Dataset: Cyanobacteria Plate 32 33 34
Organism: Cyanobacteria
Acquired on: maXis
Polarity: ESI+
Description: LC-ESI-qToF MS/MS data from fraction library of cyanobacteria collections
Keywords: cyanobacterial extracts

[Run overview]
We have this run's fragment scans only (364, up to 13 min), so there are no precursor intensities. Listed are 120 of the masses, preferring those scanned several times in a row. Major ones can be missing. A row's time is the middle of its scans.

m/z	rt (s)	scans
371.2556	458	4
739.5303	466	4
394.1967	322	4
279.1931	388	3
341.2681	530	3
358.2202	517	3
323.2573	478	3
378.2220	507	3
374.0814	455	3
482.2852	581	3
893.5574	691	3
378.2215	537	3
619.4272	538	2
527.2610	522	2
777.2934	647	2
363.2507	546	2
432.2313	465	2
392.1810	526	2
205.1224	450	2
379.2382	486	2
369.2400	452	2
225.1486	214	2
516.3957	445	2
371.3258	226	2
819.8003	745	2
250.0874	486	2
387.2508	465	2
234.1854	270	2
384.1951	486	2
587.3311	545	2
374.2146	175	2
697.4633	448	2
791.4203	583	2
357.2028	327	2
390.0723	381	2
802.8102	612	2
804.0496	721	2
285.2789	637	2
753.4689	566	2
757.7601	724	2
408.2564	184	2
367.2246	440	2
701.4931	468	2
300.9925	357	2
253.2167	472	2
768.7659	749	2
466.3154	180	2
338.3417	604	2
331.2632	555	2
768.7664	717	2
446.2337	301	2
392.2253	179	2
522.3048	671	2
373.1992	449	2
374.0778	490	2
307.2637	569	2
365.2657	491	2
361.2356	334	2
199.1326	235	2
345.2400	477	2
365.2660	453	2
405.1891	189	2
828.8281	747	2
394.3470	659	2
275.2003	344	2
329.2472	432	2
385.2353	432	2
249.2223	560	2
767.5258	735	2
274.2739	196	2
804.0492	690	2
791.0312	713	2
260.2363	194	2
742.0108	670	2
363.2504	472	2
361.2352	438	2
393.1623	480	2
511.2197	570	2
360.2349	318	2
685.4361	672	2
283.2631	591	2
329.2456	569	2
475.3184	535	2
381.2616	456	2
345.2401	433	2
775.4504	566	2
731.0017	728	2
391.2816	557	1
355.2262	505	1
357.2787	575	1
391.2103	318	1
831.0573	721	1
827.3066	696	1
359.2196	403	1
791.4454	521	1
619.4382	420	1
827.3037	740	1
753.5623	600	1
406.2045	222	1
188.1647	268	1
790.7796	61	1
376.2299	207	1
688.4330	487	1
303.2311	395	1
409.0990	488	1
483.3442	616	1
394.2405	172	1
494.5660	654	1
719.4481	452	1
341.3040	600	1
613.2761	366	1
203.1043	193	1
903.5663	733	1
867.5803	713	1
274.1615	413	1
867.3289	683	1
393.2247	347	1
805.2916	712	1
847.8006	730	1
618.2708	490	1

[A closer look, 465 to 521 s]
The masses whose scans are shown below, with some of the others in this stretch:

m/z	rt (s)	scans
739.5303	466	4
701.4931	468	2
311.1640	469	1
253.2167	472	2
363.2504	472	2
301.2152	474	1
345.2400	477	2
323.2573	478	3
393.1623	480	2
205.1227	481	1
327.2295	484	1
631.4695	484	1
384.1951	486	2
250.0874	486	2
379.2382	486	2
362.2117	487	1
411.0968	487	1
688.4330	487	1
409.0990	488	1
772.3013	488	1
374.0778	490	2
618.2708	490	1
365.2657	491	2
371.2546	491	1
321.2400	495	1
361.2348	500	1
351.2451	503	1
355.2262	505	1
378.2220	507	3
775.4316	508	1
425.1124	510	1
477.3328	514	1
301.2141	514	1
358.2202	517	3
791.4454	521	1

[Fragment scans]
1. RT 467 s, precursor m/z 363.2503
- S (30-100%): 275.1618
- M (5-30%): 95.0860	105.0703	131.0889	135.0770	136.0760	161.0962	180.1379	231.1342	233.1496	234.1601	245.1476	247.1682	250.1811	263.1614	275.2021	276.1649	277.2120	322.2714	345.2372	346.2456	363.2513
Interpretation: C20H36NaO4+; most likely C20H36O4 as [M+Na]+. No structure assigned.

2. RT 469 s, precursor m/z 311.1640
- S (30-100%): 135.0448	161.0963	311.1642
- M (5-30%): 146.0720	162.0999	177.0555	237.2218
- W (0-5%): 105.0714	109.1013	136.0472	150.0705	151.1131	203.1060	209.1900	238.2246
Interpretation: Level 2: Avobenzone | C20H22O3 | [M+H]+ | COc1ccc(C(=O)CC(=O)c2ccc(C(C)(C)C)cc2)cc1

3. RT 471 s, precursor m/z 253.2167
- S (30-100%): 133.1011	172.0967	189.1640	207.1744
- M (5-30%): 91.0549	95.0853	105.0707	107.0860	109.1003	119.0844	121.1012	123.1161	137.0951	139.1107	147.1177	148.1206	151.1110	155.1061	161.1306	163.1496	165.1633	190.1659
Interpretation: Composition C16H29O2+; not identified further.

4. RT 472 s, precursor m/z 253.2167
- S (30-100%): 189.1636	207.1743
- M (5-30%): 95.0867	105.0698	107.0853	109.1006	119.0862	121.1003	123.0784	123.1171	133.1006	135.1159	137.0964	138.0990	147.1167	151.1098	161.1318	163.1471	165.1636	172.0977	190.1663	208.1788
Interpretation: C16H29O2+; most likely C16H28O2 as [M+H]+. No structure assigned. Class: Fatty Acyls.

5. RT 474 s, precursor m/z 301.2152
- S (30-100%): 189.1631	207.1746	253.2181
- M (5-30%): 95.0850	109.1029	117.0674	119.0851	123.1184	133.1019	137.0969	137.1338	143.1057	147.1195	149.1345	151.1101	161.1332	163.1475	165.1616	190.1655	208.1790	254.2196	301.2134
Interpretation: Tentative composition C20H29O2+. Class: Prenol lipids.

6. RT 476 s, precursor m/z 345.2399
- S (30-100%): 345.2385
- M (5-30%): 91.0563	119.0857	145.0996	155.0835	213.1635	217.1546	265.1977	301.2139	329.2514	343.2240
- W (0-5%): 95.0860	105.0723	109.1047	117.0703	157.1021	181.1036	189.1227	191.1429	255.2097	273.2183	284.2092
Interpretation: Tentative composition C20H34NaO3+.

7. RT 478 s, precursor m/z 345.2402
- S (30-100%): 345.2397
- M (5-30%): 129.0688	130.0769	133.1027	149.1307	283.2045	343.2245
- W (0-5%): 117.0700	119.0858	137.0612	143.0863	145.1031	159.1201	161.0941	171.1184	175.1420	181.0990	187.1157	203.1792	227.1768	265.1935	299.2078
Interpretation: Tentative composition C20H34NaO3+.

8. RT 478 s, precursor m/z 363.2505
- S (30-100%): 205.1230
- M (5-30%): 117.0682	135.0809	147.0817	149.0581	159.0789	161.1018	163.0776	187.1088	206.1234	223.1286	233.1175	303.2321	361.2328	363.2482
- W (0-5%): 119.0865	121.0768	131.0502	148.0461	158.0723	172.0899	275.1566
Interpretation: Tentative composition C20H36NaO4+. This scan alone may not settle the call. Much of the strong signal is not assigned to this ion.

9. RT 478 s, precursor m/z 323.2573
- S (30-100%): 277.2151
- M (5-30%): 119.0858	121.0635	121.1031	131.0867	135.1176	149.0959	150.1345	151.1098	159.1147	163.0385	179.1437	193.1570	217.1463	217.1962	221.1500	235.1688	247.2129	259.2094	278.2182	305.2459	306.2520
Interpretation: C20H35O3+; most likely C20H34O3 as [M+H]+. No structure assigned. Class: Fatty Acyls.

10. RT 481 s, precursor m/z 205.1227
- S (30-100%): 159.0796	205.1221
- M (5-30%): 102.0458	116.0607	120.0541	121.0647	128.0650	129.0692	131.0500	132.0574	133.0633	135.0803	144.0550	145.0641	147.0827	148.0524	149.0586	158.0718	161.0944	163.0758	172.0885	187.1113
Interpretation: Composition C13H17O2+; not identified further.

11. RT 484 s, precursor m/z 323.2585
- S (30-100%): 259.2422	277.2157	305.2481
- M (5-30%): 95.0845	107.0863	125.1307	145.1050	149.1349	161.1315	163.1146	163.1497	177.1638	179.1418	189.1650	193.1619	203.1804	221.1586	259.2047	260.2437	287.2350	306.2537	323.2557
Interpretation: C20H35O3+; most likely C20H34O3 as [M+H]+. No structure assigned.
Possible structures for C20H34O3 [M+H]+ (probability): Imbricatolic Acid, C=C1CCC2C(C)(C(=O)O)CCCC2(C)C1CCC(C)CCO: 8%; 9-Hydroxy-13E-labden-15-oic acid, CC(=CC(=O)O)CCC1(O)C(C)CCC2C(C)(C)CCCC21C: 4%; not listed: 88%

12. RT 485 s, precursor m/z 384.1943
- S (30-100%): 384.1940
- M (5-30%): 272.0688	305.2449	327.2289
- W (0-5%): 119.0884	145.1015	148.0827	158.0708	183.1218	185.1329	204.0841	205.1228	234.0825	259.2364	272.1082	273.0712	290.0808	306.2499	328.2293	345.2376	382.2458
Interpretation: Tentatively Octocrylene, CCCCC(CC)COC(=O)C(C#N)=C(c1ccccc1)c1ccccc1 or a related isomer (C24H27NO2, [M+Na]+).

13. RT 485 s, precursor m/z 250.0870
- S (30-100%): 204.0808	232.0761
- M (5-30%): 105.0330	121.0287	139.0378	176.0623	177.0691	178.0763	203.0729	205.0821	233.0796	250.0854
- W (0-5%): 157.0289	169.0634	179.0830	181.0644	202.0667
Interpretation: C16H11NO2, [M+H]+: 2-Cyano-3,3-diphenylacrylic acid or an isomer (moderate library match). N#CC(C(=O)O)=C(c1ccccc1)c1ccccc1

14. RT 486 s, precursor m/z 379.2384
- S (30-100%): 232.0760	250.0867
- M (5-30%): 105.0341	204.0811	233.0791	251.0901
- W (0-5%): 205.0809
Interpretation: Appears at about the same time as scan 12, and the two masses fit one molecule, C24H27NO2, as [M+Na]+ there and [M+NH4]+ here. C24H27NO2, seen as [M+NH4]+; assigned to Octocrylene, CCCCC(CC)COC(=O)C(C#N)=C(c1ccccc1)c1ccccc1. Class: Benzene and substituted derivatives.
Possible structures for C24H27NO2 [M+NH4]+ (probability): Octocrylene, CCCCC(CC)COC(=O)C(C#N)=C(c1ccccc1)c1ccccc1: 93%; not listed: 7%

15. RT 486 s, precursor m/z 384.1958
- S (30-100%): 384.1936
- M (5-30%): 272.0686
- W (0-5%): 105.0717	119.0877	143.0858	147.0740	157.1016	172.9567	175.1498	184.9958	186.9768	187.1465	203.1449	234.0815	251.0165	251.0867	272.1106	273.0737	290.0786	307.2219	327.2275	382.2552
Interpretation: Elutes with scan 14, and the two masses fit one molecule, C24H27NO2, as [M+NH4]+ there and [M+Na]+ here. Tentatively Octocrylene, CCCCC(CC)COC(=O)C(C#N)=C(c1ccccc1)c1ccccc1 (C24H27NO2, [M+Na]+). This scan alone may not settle the call.
Possible structures for C24H27NO2 [M+Na]+ (probability): Octocrylene, CCCCC(CC)COC(=O)C(C#N)=C(c1ccccc1)c1ccccc1: 64%; not listed: 36%

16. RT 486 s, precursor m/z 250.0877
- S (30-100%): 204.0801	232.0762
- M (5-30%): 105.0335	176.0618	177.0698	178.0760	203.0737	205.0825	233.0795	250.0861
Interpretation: C16H11NO2, [M+H]+: 2-Cyano-3,3-diphenylacrylic acid or an isomer (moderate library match). N#CC(C(=O)O)=C(c1ccccc1)c1ccccc1

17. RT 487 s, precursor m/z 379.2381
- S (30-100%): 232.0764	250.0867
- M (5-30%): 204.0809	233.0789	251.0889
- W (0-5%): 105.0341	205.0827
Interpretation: Appears at about the same time as scan 12, and together they fit one molecule, C24H27NO2, as [M+Na]+ there and [M+NH4]+ here. C24H27NO2, seen as [M+NH4]+; assigned to Octocrylene, CCCCC(CC)COC(=O)C(C#N)=C(c1ccccc1)c1ccccc1. Class: Benzene and substituted derivatives.
Possible structures for C24H27NO2 [M+NH4]+ (probability): Octocrylene, CCCCC(CC)COC(=O)C(C#N)=C(c1ccccc1)c1ccccc1: 93%; not listed: 7%

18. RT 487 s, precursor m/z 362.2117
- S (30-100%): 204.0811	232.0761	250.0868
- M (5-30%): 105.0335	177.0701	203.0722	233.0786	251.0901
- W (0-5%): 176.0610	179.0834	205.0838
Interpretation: Elutes with scan 14, and together they fit one molecule, C24H27NO2, as [M+NH4]+ there and [M+H]+ here. Putatively Octocrylene (C24H27NO2, [M+H]+): CCCCC(CC)COC(=O)C(C#N)=C(c1ccccc1)c1ccccc1

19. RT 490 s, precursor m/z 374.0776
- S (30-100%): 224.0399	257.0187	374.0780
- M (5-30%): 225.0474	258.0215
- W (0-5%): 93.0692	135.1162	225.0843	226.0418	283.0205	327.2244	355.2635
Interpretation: C21H16N3S2+; most likely C21H15N3S2 as [M+H]+. No structure assigned.

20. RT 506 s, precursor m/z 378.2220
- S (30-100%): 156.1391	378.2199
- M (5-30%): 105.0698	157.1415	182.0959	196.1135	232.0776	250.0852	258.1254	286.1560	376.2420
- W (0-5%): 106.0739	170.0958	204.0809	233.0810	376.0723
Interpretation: Composition C28H28N+; not identified further. This scan alone may not settle the call. Much of the strong signal is not assigned to this ion.

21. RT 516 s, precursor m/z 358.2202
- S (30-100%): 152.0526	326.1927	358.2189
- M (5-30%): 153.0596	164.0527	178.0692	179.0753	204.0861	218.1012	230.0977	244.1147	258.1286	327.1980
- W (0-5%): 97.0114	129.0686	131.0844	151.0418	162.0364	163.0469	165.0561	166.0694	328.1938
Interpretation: C22H32NOS+; most likely C22H31NOS as [M+H]+. No structure assigned.
Possible structures for C22H31NOS [M+H]+ (probability): C=CCC(CCC=CC=CCCC=Cc1csc(C2CC2C)n1)OC (in silico): 11%; C=CCC(O)CCC(C)=CC=CCCC=Cc1csc(C2CC2C)n1: 10%; not listed: 79%

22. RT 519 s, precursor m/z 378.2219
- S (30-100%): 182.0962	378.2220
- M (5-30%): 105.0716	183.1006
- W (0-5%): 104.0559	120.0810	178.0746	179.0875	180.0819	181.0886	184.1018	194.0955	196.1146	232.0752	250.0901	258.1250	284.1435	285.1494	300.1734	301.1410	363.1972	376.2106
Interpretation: Tentatively 4-(1-phenylethyl)-N-[4-(1-phenylethyl)phenyl]aniline, CC(c1ccccc1)c1ccc(Nc2ccc(C(C)c3ccccc3)cc2)cc1 (C28H27N, [M+H]+). This scan alone may not settle the call.
Possible structures for C28H27N [M+H]+ (probability): 4-(1-phenylethyl)-N-[4-(1-phenylethyl)phenyl]aniline, CC(c1ccccc1)c1ccc(Nc2ccc(C(C)c3ccccc3)cc2)cc1: 60%; not listed: 40%

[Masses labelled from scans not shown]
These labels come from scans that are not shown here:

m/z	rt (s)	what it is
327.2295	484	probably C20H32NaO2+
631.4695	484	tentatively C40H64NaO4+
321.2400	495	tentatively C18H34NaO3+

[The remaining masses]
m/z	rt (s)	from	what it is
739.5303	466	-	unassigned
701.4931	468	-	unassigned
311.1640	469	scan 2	putatively Avobenzone, C20H22O3 [M+H]+
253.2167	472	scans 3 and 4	probably C16H28O2 [M+H]+
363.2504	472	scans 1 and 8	probably C20H36O4 [M+Na]+
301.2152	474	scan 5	tentatively C20H29O2+
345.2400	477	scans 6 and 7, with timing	probably [M+Na]+ of the molecule that gives 323.2573 (C20H34O3)
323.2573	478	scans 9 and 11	probably C20H34O3 [M+H]+
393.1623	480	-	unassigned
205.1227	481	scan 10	C13H17O2+
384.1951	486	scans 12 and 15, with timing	probably [M+Na]+ of the molecule that gives 362.2117 (putatively Octocrylene), usually a lab contaminant
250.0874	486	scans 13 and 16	tentatively 2-Cyano-3,3-diphenylacrylic acid or an isomer, C16H11NO2 [M+H]+
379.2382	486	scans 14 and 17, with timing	probably [M+NH4]+ of the molecule that gives 362.2117 (putatively Octocrylene), usually a lab contaminant
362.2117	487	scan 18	putatively Octocrylene, C24H27NO2 [M+H]+, usually a lab contaminant
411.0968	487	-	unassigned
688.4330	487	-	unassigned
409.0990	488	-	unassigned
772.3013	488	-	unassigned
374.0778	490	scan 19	probably C21H15N3S2 [M+H]+
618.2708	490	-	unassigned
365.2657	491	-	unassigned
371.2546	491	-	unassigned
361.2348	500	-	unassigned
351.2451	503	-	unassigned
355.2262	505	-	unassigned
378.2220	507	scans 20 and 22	tentatively 4-(1-phenylethyl)-N-[4-(1-phenylethyl)phenyl]aniline, C28H27N [M+H]+, usually a lab contaminant
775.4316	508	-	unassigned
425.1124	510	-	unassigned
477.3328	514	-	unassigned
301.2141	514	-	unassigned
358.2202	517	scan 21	probably C22H31NOS [M+H]+
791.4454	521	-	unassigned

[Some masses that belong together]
- At 478 s, 2 masses probably come from one molecule, C20H34O3: 323.2573 [M+H]+ and 345.2400 [M+Na]+.
- At 487 s, 3 masses probably come from one molecule, putatively Octocrylene (C24H27NO2), usually a lab contaminant: 362.2117 [M+H]+, 384.1951 [M+Na]+ and 379.2382 [M+NH4]+.